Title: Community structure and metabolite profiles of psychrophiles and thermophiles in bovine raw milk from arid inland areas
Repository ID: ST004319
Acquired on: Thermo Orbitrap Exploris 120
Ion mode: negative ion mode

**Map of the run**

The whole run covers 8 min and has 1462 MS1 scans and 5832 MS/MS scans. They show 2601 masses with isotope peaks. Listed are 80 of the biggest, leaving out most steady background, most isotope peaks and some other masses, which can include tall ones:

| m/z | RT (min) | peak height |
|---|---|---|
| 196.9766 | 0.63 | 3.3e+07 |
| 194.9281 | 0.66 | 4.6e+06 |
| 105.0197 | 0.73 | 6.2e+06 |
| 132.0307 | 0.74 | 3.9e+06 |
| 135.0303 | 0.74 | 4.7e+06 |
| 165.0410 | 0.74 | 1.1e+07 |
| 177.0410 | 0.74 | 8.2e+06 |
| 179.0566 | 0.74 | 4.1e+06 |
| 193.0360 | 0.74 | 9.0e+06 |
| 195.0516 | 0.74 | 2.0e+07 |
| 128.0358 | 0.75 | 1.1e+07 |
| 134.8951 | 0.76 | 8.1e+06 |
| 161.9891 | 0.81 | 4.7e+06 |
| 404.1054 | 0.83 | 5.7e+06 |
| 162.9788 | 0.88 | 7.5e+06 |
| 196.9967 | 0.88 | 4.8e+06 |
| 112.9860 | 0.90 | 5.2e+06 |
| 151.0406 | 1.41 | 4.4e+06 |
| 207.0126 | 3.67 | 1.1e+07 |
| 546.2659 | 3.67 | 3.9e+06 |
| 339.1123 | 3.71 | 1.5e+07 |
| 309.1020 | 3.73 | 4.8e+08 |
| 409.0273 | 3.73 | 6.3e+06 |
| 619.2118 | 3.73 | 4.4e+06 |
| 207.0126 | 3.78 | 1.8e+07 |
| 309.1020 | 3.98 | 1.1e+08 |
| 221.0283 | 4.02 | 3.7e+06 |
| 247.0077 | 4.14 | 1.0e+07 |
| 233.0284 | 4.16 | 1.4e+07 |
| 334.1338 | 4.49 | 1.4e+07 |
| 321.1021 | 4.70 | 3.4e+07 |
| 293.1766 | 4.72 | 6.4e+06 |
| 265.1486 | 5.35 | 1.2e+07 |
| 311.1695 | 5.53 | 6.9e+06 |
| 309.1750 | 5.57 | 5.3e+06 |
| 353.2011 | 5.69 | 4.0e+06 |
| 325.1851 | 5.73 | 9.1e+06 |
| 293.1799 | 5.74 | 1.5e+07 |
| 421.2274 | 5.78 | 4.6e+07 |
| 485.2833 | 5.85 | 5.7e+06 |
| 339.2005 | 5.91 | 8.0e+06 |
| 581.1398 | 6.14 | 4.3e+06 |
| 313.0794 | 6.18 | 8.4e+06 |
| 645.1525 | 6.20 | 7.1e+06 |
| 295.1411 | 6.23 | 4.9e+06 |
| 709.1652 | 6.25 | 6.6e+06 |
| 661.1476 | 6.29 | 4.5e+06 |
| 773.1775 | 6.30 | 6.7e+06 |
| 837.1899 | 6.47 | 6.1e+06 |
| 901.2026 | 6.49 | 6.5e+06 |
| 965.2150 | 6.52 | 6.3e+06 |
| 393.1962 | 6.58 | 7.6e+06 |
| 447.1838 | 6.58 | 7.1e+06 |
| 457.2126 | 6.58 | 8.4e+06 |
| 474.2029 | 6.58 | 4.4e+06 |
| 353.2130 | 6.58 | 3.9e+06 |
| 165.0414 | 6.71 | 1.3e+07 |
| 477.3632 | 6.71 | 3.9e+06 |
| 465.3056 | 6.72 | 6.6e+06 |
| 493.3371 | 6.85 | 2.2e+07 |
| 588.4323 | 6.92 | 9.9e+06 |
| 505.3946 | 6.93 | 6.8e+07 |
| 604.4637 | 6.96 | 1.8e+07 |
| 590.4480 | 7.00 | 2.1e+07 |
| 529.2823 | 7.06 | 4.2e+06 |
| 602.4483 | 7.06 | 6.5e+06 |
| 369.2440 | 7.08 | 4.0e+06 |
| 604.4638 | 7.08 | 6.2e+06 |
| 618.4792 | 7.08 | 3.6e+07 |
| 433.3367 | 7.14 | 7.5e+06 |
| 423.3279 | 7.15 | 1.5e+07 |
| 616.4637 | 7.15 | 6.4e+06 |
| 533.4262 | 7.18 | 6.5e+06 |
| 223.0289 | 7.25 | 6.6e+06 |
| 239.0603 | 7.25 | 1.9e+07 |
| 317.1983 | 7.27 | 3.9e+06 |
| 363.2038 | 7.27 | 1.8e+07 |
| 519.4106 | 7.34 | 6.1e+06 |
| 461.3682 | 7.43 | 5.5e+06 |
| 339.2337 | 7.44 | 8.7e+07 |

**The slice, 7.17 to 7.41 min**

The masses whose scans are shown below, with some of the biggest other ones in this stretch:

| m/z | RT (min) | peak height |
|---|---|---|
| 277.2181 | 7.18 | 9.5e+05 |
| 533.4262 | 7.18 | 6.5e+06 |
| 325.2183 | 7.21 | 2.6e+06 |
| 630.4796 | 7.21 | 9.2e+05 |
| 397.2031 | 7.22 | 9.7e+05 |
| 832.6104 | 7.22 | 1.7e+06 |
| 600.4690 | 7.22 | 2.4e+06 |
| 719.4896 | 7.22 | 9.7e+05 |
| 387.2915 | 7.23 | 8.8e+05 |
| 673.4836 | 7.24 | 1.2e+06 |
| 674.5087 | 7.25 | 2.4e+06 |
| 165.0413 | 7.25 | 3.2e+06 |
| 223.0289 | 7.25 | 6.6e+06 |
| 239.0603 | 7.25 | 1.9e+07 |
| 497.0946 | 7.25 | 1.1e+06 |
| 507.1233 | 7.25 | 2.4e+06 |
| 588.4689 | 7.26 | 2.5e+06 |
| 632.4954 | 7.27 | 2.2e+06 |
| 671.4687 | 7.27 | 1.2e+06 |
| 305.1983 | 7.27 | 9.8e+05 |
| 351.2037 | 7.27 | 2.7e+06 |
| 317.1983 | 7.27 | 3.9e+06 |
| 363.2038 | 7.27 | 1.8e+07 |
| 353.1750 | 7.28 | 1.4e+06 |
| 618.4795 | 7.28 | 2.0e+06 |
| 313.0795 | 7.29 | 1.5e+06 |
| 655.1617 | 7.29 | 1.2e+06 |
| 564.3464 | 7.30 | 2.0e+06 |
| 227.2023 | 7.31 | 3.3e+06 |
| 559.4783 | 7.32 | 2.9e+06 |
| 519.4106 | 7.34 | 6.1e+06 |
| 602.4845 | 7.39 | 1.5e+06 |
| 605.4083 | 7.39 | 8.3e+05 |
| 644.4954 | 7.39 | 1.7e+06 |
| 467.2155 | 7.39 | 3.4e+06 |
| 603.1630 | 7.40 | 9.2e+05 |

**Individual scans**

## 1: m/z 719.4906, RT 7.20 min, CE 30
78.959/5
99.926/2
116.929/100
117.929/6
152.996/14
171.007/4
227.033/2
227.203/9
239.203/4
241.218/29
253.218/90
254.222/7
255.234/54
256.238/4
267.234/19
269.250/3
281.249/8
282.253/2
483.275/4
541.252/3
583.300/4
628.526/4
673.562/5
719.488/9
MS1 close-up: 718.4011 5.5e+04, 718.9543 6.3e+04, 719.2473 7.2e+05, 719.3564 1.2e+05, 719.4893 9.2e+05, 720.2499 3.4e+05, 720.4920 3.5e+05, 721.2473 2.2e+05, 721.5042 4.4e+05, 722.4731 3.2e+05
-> Composition C38H72O10P-; not identified further. The spectrum may be mixed.
Fragment ions: 719.488 precursor; 483.275 C22H44O9P-; 281.249 C18H33O2-; 267.234 C17H31O2-; 255.234 C16H31O2-; 253.218 C16H29O2-; 241.218 C15H29O2-; 239.203 C15H27O2-; 227.203 C14H27O2-; 171.007 C3H8O6P-; 152.996 C3H6O5P-; 78.959 O3P-

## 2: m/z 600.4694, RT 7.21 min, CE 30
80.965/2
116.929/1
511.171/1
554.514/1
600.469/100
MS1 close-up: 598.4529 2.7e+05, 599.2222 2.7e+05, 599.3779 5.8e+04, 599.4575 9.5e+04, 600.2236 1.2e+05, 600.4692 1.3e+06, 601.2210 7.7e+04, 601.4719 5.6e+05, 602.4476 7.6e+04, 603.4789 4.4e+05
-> Composition C34H66NO5S-; not identified further. A better scan would help confirm this.

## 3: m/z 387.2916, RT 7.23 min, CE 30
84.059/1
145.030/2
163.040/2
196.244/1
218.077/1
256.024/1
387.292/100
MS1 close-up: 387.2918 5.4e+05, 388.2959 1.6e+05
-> Ion C25H39O3-, likely [M-H]- of C25H40O3; structure open.
Chance of each structure for C25H40O3 [M-H]-: Hexadecyl 3-(4-hydroxyphenyl)prop-2-enoate, CCCCCCCCCCCCCCCCOC(=O)C=Cc1ccc(O)cc1: 42%; none of these: 58%
Fragment ions: 387.292 precursor; 163.040 C9H7O3-; 145.030 C9H5O2-

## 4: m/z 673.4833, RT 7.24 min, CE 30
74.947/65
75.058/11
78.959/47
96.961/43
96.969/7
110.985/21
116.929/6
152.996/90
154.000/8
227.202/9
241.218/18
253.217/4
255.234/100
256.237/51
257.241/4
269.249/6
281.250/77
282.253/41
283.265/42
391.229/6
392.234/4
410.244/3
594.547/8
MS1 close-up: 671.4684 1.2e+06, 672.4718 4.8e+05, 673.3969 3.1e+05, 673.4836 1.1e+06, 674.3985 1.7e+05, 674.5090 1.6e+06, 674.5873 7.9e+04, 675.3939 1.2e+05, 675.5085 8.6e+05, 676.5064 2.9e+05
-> Lipid: PA 16:0_18:1 (C37H71O8P, [M-H]-).
Fragment ions: 391.229 C19H36O6P-; 283.265 C18H35O2-; 281.250 C18H33O2-; 269.249 C17H33O2-; 255.234 C16H31O2-; 253.217 C16H29O2-; 241.218 C15H29O2-; 227.202 C14H27O2-; 152.996 C3H6O5P-; 110.985 CH4O4P-; 96.969 H2O4P-; 78.959 O3P-

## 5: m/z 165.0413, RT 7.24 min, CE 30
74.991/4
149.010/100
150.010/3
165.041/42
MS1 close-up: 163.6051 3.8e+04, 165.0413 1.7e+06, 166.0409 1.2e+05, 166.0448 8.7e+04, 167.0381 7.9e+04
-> Tentative formulas, best first: C6H13OS2-, score 0.59. If right, neutral C6H14OS2, [M-H]-. If C6H13OS2-: fragments: 149.010 C5H9OS2-, 74.991 C2H3OS-.

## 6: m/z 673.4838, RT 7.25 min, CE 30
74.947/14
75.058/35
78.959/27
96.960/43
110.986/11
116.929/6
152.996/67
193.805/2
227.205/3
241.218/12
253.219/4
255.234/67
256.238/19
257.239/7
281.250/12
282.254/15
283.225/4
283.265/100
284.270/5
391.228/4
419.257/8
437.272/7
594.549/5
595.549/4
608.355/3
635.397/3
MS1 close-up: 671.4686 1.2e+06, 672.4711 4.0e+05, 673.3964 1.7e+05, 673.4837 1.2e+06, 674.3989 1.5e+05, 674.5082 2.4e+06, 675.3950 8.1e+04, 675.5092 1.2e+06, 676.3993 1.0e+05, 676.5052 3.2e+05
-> PA 16:0_18:1, C37H71O8P, [M-H]-; phosphatidic acid by its class-specific fragments. Double-bond positions are not determined.
Fragment ions: 419.257 C21H40O6P-; 283.265 C18H35O2-; 281.250 C18H33O2-; 255.234 C16H31O2-; 241.218 C15H29O2-; 152.996 C3H6O5P-; 110.986 CH4O4P-; 78.959 O3P-

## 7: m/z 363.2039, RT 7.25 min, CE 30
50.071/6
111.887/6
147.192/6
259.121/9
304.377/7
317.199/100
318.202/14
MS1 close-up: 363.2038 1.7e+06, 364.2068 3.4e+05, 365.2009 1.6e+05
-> Best ion formula, uncertain: C17H31O8-. A better scan would help confirm this.
Fragment ions: 317.199 C16H29O6- loss of CH2O2

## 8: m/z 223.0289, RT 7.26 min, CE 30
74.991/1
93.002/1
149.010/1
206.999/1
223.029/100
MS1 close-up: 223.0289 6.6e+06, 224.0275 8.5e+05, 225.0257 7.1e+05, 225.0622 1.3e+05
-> Best ion formula, uncertain: C7H11O6S-. A better scan would help confirm this.
Fragment ions: 223.029 precursor; 206.999 C6H7O6S- loss of CH4; 149.010 C4H5O6- loss of C3H6S; 93.002 C2H5O2S- loss of C5H6O4; 74.991 C2H3OS- loss of C5H8O5

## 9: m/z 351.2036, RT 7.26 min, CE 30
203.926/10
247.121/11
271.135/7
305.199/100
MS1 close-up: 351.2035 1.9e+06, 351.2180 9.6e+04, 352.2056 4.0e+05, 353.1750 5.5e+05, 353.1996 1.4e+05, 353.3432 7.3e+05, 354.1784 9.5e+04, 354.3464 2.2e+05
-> Best ion formula, uncertain: C16H31O8-.
Fragment ions: 305.199 C15H29O6- loss of CH2O2; 247.121 C11H19O6- loss of C5H12O2

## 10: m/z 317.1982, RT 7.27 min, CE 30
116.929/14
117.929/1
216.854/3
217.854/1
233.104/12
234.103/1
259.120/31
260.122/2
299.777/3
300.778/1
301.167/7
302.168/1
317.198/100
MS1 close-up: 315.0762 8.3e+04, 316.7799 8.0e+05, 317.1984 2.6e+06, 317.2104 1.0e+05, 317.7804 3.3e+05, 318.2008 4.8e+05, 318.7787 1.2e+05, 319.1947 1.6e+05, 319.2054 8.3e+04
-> Appears at about the same time as scan 7, and together they fit one molecule, C16H30O6, as [M+HCOO]- there and [M-H]- here. So this ion is probably C16H29O6-.
Fragment ions: 317.198 precursor; 301.167 C15H25O6- loss of CH4; 259.120 C12H19O6- loss of C4H10; 233.104 C10H17O6- loss of C6H12

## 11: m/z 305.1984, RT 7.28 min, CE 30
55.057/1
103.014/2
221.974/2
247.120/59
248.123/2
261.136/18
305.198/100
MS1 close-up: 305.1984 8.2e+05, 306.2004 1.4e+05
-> Elutes with scan 9, whose fragments include this mass, so it may be a piece broken off in the ion source. From this scan alone: Ion C15H29O6-, likely [M-H]- of C15H30O6; structure open. This ion alone may not settle the call.
Fragment ions: 305.198 precursor; 261.136 C12H21O6- loss of C3H8; 247.120 C11H19O6- loss of C4H10

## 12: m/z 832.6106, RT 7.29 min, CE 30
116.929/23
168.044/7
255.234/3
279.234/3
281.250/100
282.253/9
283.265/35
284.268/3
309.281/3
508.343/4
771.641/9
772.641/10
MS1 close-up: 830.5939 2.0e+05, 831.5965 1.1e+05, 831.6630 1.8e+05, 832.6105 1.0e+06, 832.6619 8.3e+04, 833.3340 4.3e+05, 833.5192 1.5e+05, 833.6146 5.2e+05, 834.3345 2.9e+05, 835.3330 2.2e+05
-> [M+HCOO]- of PC 36:1, C44H86NO8P.
Fragment ions: 283.265 C18H35O2-; 281.250 C18H33O2-; 168.044 C4H11NO4P-

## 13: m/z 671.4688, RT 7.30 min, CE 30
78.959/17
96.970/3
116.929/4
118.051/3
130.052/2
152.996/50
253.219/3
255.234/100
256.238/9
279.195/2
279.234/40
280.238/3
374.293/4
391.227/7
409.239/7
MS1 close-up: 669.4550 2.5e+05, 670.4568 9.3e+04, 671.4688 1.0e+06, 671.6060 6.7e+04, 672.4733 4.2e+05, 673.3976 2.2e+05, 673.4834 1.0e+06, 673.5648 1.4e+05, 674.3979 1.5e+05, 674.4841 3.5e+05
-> The fragments point to phosphatidic acid: PA 16:0_18:2, C37H69O8P, [M-H]-.
Fragment ions: 409.239 C19H38O7P-; 391.227 C19H36O6P-; 279.234 C18H31O2-; 255.234 C16H31O2-; 152.996 C3H6O5P-; 78.959 O3P-

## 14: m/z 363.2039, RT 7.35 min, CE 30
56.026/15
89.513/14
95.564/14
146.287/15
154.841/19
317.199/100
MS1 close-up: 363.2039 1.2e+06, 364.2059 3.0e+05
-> Composition C17H31O8-; not identified further. A better scan would help confirm this.
Fragment ions: 317.199 C16H29O6- loss of CH2O2

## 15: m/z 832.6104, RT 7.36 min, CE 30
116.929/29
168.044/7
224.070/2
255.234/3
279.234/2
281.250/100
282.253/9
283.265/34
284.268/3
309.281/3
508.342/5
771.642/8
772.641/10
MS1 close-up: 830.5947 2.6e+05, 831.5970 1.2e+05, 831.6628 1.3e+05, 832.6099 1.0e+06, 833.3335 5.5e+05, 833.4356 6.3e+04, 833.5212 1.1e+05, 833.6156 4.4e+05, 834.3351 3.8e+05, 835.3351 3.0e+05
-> [M+HCOO]- of PC 36:1, C44H86NO8P.
Fragment ions: 508.342 C25H51NO7P-; 283.265 C18H35O2-; 281.250 C18H33O2-; 168.044 C4H11NO4P-

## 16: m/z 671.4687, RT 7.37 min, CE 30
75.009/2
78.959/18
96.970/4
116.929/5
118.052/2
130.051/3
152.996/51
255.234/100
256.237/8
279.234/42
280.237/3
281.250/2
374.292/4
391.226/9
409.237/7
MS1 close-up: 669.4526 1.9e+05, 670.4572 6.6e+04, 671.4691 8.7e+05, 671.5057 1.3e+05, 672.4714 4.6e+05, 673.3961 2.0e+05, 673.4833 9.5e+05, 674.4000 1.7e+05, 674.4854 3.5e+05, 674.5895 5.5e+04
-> phosphatidic acid; PA 16:0_18:2; C37H69O8P; [M-H]-.
Fragment ions: 409.237 C19H38O7P-; 391.226 C19H36O6P-; 279.234 C18H31O2-; 255.234 C16H31O2-; 152.996 C3H6O5P-; 78.959 O3P-

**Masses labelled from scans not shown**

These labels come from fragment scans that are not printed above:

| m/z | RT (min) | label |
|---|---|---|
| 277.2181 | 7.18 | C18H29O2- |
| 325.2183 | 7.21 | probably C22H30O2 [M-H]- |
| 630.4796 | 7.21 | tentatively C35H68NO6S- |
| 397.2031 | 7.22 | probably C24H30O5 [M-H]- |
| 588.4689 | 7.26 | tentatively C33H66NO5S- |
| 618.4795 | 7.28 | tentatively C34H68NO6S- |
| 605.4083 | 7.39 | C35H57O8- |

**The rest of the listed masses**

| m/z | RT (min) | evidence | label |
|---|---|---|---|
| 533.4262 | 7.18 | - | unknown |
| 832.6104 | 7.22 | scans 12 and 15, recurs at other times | PC 36:1, C44H86NO8P [M+HCOO]- (perhaps background, or a peak's tail) |
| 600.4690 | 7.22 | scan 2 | probably C34H66NO5S- |
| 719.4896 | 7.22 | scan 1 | C38H72O10P- (the spectrum may be mixed) |
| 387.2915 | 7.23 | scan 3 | probably C25H40O3 [M-H]- |
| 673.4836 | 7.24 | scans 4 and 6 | PA 16:0_18:1, C37H71O8P [M-H]- |
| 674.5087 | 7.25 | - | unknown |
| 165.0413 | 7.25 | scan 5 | unknown |
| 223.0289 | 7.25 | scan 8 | tentatively C7H11O6S- |
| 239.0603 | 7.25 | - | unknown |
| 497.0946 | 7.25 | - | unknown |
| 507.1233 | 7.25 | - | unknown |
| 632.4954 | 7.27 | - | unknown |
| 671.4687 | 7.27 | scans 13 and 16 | PA 16:0_18:2, C37H69O8P [M-H]- |
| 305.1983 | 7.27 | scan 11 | probably C15H30O6 [M-H]- |
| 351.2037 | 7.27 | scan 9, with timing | probably [M+HCOO]- of the molecule that gives 305.1983 (C15H30O6) |
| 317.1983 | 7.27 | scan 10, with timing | probably [M-H]- of the molecule that gives 363.2038 (tentatively C16H30O6) |
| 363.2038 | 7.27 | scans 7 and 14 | tentatively C17H31O8-, which with 317.1983 and 353.1750 fits [M+HCOO]- of C16H30O6 |
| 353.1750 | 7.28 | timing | probably [M+Cl]- of the molecule that gives 363.2038 (tentatively C16H30O6) |
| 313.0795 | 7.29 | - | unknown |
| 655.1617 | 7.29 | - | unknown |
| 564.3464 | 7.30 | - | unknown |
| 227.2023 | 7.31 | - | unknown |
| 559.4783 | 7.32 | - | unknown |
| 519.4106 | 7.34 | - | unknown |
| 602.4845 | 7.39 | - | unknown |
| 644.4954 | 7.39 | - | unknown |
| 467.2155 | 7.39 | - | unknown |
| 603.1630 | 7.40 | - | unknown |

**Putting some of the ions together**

- At 7.27 min, 2 masses probably come from one molecule, C15H30O6: 305.1983 [M-H]- and 351.2037 [M+HCOO]-.
- At 7.27 min, 3 masses probably come from one molecule, C16H30O6: 363.2038 [M+HCOO]-, 317.1983 [M-H]- and 353.1750 [M+Cl]-.